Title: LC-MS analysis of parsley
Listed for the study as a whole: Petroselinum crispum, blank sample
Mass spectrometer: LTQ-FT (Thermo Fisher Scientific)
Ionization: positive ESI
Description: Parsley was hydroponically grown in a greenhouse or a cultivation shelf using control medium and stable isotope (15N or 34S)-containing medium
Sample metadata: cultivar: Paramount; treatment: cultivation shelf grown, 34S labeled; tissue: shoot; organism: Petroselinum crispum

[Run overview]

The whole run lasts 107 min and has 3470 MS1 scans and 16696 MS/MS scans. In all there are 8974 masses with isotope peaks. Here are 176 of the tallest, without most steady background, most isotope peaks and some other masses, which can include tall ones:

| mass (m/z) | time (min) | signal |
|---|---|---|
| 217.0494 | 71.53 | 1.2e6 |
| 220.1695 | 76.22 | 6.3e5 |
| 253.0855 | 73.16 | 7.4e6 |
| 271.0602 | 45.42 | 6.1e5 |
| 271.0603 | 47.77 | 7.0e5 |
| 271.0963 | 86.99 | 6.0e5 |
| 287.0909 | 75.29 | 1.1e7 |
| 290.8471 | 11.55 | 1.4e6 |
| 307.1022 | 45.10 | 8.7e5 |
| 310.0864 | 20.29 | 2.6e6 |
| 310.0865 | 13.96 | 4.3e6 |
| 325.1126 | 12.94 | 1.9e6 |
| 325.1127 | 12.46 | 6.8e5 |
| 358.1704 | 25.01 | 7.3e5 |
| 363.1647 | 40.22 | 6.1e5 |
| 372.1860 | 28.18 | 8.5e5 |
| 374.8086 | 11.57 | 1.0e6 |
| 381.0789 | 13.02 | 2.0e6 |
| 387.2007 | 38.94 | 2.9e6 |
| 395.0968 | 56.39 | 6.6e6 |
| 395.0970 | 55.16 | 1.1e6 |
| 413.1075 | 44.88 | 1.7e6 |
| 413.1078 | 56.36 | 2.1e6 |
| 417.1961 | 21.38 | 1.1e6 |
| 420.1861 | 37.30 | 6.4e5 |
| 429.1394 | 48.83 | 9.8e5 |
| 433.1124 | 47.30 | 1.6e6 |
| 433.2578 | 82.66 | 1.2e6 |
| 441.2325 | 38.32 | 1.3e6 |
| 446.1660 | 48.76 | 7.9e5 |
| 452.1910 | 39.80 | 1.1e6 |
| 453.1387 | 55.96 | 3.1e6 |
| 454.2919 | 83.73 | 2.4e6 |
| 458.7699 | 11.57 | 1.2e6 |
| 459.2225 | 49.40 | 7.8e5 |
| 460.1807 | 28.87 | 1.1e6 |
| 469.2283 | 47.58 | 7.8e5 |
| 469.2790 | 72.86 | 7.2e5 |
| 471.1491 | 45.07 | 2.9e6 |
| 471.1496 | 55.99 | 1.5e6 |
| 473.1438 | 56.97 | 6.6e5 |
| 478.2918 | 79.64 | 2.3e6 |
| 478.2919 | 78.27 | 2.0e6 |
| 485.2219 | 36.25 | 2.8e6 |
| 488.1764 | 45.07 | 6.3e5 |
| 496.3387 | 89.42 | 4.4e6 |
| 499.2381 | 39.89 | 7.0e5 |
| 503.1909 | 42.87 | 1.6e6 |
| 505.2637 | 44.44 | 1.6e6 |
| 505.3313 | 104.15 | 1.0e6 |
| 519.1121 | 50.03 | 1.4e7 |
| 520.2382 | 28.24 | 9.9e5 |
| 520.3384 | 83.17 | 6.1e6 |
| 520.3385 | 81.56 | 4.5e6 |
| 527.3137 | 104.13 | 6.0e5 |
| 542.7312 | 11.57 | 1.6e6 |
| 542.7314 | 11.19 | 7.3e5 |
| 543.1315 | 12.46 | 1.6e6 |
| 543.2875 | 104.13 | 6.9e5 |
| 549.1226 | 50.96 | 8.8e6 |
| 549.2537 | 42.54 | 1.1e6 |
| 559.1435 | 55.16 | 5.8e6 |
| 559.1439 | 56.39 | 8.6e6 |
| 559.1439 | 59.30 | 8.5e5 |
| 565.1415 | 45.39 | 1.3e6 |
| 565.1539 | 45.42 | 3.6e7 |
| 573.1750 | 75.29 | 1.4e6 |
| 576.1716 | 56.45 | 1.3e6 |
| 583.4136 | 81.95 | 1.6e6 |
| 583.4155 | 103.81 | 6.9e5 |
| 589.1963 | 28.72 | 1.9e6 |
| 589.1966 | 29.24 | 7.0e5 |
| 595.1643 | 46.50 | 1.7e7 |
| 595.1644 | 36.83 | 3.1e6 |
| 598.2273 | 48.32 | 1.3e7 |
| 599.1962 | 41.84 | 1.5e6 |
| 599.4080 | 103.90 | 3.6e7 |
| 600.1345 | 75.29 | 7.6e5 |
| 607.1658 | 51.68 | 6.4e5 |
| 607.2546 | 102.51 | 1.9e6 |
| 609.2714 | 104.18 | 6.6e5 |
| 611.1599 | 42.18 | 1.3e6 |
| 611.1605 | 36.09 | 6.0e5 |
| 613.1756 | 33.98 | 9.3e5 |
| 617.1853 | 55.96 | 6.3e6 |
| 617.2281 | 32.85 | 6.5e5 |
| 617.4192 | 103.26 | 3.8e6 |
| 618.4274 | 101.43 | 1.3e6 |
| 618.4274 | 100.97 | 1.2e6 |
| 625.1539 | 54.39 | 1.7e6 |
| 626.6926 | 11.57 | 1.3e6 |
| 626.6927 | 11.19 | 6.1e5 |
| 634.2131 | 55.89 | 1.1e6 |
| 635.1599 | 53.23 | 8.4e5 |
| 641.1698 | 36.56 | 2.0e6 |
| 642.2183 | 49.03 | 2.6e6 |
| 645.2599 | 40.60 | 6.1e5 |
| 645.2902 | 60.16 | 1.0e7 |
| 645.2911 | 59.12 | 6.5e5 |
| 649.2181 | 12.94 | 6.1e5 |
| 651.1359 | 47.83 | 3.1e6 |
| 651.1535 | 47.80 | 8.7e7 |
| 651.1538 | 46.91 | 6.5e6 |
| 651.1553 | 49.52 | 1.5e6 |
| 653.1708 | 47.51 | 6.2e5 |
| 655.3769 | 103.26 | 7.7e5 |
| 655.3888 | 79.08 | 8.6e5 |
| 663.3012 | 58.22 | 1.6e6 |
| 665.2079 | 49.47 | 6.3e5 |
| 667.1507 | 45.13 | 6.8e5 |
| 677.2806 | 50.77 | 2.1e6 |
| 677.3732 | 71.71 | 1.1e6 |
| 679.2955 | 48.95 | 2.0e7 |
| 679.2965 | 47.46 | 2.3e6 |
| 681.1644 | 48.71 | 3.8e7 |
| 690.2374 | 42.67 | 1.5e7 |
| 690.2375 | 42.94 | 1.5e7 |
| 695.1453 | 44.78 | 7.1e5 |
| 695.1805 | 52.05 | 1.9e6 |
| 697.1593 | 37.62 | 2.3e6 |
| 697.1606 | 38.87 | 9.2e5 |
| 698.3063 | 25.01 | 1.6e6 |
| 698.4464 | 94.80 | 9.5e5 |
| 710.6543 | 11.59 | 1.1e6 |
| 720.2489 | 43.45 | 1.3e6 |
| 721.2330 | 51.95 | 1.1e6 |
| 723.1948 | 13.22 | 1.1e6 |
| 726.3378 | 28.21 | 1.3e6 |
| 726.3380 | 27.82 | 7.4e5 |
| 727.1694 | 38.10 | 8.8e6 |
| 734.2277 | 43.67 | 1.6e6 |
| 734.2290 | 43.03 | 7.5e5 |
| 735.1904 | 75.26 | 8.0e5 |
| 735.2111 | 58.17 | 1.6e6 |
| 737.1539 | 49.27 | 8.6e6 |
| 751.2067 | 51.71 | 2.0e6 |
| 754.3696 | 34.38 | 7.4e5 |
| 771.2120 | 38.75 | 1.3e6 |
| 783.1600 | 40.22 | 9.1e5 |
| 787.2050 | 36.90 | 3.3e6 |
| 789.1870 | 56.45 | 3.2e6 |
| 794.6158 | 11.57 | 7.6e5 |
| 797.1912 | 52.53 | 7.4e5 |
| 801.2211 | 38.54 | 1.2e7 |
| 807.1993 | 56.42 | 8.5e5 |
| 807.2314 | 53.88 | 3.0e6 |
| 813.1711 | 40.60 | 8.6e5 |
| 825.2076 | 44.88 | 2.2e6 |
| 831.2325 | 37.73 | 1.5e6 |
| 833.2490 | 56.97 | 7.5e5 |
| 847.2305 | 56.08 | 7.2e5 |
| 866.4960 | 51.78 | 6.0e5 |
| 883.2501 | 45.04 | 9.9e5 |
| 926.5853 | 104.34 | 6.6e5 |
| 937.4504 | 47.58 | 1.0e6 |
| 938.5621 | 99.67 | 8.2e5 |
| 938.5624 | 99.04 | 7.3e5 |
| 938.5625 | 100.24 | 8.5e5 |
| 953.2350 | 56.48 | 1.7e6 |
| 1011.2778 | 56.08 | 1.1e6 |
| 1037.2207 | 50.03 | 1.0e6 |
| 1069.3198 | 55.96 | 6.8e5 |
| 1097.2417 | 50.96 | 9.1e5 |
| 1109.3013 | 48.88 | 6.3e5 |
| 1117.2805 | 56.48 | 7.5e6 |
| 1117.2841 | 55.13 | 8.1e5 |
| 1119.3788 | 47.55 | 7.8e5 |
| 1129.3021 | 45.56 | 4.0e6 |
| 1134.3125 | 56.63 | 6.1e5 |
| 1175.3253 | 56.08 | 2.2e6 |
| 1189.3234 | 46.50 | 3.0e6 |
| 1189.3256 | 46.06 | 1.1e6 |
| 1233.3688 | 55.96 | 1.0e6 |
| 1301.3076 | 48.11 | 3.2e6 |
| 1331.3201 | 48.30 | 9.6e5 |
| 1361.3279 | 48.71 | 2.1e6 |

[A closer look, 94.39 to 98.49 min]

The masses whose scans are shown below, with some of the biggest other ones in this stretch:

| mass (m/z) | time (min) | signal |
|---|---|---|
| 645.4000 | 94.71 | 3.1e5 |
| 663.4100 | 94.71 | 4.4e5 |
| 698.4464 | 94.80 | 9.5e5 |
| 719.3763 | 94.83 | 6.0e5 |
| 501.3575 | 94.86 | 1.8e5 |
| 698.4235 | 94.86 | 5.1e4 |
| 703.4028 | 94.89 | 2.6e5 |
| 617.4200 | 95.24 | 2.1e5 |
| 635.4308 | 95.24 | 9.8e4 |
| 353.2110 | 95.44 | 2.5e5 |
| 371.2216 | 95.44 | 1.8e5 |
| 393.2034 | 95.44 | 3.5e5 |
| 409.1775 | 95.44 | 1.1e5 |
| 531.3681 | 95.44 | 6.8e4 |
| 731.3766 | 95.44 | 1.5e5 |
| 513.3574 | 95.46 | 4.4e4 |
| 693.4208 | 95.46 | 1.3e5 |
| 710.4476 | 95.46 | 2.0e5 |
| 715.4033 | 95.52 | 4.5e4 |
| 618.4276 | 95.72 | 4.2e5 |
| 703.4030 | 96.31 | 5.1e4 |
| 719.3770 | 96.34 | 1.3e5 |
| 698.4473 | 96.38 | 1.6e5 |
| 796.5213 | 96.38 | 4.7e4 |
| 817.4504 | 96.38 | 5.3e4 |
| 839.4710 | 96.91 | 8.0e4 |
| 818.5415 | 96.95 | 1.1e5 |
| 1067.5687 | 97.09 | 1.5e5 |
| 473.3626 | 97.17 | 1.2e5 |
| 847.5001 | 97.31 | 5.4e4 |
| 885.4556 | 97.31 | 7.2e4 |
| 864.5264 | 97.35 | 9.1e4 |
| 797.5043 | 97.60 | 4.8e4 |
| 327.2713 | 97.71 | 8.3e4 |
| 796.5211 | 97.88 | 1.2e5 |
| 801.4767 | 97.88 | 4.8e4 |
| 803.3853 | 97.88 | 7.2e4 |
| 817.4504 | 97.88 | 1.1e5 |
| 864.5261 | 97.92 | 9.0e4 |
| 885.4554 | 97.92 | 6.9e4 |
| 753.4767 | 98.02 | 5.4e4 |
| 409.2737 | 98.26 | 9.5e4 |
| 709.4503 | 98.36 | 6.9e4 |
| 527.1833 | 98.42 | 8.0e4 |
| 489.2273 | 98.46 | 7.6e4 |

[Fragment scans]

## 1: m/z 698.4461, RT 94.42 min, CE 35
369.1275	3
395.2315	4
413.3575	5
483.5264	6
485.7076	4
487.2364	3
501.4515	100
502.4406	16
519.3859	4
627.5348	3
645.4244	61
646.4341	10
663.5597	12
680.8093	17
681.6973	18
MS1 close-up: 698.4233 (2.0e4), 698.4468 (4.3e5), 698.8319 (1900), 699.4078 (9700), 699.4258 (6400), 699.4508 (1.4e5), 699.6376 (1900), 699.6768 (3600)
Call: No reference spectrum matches. Candidate ion formulas, none certain: C37H64NO11+ 0.51.

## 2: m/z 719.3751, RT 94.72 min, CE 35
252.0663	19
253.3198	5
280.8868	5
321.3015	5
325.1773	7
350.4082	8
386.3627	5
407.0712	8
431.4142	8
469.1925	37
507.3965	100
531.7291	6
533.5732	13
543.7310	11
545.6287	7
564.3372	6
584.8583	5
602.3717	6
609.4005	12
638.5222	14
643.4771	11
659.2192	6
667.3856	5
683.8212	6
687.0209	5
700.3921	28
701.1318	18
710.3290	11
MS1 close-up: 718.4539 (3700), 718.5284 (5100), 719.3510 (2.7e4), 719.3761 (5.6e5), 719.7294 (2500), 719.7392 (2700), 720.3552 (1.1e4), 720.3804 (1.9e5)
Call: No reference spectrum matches. Candidate ion formulas, none certain: C37H55N2O12+ 0.12.

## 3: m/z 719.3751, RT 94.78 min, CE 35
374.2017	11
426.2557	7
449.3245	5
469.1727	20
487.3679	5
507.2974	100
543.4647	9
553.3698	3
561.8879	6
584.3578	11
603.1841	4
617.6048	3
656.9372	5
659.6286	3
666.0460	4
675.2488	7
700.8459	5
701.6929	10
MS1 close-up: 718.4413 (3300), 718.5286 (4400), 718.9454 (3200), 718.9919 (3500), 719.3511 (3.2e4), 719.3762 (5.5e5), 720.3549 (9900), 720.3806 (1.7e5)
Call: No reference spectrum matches. Candidate ion formulas, none certain: C37H55N2O12+ 0.21.

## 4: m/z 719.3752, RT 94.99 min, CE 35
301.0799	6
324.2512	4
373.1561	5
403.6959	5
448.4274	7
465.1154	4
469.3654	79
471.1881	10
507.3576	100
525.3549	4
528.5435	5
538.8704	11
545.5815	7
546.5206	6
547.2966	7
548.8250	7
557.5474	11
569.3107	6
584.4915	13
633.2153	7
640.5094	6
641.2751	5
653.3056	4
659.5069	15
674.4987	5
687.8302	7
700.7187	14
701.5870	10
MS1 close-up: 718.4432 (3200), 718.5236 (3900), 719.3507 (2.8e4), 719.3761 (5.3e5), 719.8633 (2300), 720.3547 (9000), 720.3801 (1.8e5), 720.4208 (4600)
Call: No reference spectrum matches. Candidate ion formulas, none certain: C37H55N2O12+ 0.13.

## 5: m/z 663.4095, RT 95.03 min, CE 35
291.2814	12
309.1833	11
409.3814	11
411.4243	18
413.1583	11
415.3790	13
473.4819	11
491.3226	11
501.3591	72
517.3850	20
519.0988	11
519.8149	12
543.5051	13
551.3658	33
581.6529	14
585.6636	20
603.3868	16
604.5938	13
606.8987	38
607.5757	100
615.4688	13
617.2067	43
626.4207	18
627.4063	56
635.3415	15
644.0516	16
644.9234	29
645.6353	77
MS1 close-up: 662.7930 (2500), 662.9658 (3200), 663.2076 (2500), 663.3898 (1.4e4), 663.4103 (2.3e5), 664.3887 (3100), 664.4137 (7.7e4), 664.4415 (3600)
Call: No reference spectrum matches. Formula: undetermined. Mass differences fit C2H4O2 to 603.3868, C6H10O5 to 501.3591.

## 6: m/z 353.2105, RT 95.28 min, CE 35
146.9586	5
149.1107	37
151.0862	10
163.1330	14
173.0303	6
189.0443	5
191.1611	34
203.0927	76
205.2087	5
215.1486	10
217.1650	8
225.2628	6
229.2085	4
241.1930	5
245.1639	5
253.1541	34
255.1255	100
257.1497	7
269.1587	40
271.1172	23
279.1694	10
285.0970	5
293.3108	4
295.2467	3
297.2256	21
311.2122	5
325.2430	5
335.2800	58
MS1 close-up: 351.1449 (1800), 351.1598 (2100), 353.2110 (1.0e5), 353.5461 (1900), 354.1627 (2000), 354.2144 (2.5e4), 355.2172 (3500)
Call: Tentative composition C23H29O3+. This ion alone may not settle the call. Some main peaks are unassigned, so the spectrum may be mixed.

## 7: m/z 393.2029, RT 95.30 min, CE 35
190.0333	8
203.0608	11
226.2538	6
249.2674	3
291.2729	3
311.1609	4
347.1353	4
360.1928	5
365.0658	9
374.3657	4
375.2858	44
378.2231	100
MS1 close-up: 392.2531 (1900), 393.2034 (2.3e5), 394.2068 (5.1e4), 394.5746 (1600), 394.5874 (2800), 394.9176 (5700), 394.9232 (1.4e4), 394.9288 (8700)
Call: Tentative composition C23H30NaO4+. This ion alone may not settle the call. Some main peaks are unassigned, so the spectrum may be mixed.

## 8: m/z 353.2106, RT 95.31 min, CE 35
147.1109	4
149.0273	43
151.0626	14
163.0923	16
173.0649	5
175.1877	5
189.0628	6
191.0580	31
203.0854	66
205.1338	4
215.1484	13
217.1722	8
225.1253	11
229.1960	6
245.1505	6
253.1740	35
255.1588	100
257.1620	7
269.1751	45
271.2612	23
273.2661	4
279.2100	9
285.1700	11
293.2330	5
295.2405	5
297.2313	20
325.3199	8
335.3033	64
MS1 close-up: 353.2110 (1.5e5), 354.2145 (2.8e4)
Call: Tentative composition C23H29O3+. This ion alone may not settle the call. Some main peaks are unassigned, so the spectrum may be mixed.

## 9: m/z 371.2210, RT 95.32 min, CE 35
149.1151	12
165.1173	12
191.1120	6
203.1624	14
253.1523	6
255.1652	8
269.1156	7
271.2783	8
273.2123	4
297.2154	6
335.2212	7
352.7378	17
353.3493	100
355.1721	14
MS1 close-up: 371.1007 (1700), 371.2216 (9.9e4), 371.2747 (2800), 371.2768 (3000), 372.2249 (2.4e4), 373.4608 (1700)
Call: Elutes with scan 7, and together they fit one molecule, C23H30O4, as [M+Na]+ there and [M+H]+ here. The ion is then C23H31O4+.

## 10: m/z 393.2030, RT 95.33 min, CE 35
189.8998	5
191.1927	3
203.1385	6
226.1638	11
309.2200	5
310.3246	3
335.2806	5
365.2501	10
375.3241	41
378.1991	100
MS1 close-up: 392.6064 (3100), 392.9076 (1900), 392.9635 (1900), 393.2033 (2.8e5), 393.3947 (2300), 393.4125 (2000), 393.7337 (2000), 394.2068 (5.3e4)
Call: Tentative composition C23H30NaO4+. This ion alone may not settle the call. Some main peaks are unassigned, so the spectrum may be mixed.

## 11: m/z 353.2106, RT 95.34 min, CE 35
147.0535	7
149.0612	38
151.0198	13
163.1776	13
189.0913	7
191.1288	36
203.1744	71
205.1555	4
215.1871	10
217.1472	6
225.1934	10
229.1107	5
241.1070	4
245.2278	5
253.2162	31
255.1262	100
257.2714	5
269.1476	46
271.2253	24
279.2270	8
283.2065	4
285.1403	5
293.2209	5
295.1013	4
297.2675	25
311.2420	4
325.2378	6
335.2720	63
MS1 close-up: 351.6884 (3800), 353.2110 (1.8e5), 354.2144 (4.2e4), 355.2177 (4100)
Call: Tentative composition C23H29O3+. This ion alone may not settle the call. Some main peaks are unassigned, so the spectrum may be mixed.

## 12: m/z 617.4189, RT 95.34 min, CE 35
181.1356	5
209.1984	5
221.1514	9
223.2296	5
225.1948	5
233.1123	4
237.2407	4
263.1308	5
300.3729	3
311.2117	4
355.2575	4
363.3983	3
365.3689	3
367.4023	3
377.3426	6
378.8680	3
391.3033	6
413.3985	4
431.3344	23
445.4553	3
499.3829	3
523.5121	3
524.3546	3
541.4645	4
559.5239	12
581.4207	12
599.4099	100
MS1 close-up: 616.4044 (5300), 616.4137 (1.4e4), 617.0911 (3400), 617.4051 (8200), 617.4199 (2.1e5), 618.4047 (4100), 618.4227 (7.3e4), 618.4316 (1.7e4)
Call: Tentative composition C40H57O5+.
Peak formulas, by exact mass: 377.3426 = C25H45O2+; 599.4099 = C40H55O4+ loss of H2O

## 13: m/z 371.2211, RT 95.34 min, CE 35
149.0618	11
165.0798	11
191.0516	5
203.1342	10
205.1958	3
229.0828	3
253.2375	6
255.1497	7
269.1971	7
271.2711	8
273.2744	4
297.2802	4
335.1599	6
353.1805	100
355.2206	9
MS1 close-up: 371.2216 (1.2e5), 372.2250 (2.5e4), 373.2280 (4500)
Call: Appears at about the same time as scan 7, and together they fit one molecule, C23H30O4, as [M+Na]+ there and [M+H]+ here. That would make the ion C23H31O4+.

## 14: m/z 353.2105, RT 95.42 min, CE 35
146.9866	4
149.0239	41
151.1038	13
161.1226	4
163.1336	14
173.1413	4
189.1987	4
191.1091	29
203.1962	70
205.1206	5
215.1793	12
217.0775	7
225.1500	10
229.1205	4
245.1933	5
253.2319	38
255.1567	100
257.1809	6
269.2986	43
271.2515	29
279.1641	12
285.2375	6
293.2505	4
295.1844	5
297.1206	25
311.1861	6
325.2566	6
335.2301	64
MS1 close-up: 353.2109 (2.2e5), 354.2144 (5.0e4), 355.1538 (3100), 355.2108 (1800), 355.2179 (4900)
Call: Tentative composition C23H29O3+. This ion alone may not settle the call. Some main peaks are unassigned, so the spectrum may be mixed.

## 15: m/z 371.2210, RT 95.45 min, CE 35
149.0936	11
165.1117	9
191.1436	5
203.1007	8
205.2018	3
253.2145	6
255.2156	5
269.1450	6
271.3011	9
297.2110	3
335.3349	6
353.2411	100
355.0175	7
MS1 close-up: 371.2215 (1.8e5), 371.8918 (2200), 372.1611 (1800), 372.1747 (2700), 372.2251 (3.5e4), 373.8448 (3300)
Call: Elutes with scan 7, and the two masses fit one molecule, C23H30O4, as [M+Na]+ there and [M+H]+ here. The ion is then C23H31O4+.

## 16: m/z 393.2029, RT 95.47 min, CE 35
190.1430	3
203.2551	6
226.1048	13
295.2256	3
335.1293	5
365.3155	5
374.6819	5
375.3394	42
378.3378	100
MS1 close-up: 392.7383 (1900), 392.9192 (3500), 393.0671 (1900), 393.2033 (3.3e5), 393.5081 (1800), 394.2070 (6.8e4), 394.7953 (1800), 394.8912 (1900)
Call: Tentative composition C23H30NaO4+. This ion alone may not settle the call. Some main peaks are unassigned, so the spectrum may be mixed.

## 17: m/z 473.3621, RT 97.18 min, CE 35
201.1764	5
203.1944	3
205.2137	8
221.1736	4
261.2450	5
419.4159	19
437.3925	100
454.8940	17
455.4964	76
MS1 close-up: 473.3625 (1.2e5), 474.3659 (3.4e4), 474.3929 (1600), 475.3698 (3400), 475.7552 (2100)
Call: Tentative composition C30H49O4+. A better scan would help confirm this. Some main peaks are unassigned, so the spectrum may be mixed.

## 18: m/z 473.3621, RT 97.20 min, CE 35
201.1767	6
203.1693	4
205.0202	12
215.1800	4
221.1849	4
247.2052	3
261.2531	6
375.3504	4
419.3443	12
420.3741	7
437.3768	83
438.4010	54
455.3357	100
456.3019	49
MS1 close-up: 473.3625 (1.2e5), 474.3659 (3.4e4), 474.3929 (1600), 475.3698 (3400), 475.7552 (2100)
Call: Tentative composition C30H49O4+. Some main peaks are unassigned, so the spectrum may be mixed.

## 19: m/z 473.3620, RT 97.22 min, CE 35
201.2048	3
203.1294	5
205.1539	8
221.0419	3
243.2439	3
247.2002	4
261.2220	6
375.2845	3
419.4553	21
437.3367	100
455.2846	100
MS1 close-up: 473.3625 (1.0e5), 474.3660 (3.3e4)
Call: Tentative composition C30H49O4+. Some main peaks are unassigned, so the spectrum may be mixed.

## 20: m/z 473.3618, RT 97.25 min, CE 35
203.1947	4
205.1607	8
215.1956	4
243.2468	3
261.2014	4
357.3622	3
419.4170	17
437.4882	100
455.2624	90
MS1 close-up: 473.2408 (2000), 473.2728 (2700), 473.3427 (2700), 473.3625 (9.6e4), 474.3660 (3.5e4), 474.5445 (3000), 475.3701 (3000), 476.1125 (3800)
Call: Tentative composition C30H49O4+. Some main peaks are unassigned, so the spectrum may be mixed.

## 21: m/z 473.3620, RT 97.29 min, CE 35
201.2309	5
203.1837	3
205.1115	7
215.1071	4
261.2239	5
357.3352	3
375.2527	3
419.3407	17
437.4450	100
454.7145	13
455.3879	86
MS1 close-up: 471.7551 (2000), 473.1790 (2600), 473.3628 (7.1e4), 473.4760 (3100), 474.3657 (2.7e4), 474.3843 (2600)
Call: Tentative composition C30H49O4+. A better scan would help confirm this. Some main peaks are unassigned, so the spectrum may be mixed.

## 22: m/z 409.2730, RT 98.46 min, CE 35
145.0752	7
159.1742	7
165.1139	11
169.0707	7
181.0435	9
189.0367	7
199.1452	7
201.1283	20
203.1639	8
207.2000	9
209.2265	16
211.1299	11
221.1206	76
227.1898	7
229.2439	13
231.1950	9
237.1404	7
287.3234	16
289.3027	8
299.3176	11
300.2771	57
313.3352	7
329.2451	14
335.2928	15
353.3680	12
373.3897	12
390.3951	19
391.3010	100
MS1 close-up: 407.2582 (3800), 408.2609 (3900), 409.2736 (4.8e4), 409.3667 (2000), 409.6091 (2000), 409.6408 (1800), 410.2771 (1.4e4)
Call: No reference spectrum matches. Formula: undetermined. Fragments with one fitting formula: 159.1742 C10H23O+.

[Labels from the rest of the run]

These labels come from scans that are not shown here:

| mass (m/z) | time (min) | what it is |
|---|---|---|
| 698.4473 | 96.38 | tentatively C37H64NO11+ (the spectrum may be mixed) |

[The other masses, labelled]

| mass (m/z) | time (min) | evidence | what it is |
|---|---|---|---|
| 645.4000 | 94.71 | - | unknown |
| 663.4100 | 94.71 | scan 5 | unknown |
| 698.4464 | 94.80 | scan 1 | unknown |
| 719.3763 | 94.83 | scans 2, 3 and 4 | unknown |
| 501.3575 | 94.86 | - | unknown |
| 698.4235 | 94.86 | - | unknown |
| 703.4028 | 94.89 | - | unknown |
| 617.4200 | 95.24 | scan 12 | tentatively C40H57O5+ |
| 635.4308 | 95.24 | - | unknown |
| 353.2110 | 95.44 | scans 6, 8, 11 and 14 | tentatively C23H29O3+ (the spectrum may be mixed) |
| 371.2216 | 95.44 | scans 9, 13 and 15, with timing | probably [M+H]+ of the molecule that gives 393.2034 (tentatively C23H30O4) |
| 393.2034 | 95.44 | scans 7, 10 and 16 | tentatively C23H30NaO4+ (the spectrum may be mixed), which with 371.2216 and 409.1775 fits [M+Na]+ of C23H30O4 |
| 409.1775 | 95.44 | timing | probably [M+K]+ of the molecule that gives 393.2034 (tentatively C23H30O4) |
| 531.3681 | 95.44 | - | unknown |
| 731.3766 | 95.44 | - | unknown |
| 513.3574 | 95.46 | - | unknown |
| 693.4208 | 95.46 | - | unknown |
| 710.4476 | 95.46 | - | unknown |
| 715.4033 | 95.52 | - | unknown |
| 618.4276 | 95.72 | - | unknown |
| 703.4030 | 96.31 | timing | probably [M+Na]+ of the molecule that gives 698.4473 (tentatively C37H60O11) |
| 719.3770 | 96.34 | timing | probably [M+K]+ of the molecule that gives 698.4473 (tentatively C37H60O11) |
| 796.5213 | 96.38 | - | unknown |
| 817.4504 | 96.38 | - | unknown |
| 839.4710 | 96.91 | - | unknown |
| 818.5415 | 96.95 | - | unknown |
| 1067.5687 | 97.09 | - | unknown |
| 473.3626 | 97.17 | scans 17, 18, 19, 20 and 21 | tentatively C30H49O4+ (the spectrum may be mixed) |
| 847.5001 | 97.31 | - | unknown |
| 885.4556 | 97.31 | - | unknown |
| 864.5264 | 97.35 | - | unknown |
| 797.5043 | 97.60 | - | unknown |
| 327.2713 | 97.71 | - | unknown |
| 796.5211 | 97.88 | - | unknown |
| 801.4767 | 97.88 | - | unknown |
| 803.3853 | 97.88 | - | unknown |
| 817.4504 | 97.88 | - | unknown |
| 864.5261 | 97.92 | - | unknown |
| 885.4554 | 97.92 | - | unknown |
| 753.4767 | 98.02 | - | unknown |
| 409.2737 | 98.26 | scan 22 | unknown |
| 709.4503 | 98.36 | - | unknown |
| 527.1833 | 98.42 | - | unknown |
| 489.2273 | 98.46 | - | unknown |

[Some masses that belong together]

- At 95.44 min, 3 masses probably come from one molecule, C23H30O4: 393.2034 [M+Na]+, 371.2216 [M+H]+ and 409.1775 [M+K]+.
- At 96.38 min, 3 masses probably come from one molecule, C37H60O11: 698.4473 [M+NH4]+, 703.4030 [M+Na]+ and 719.3770 [M+K]+.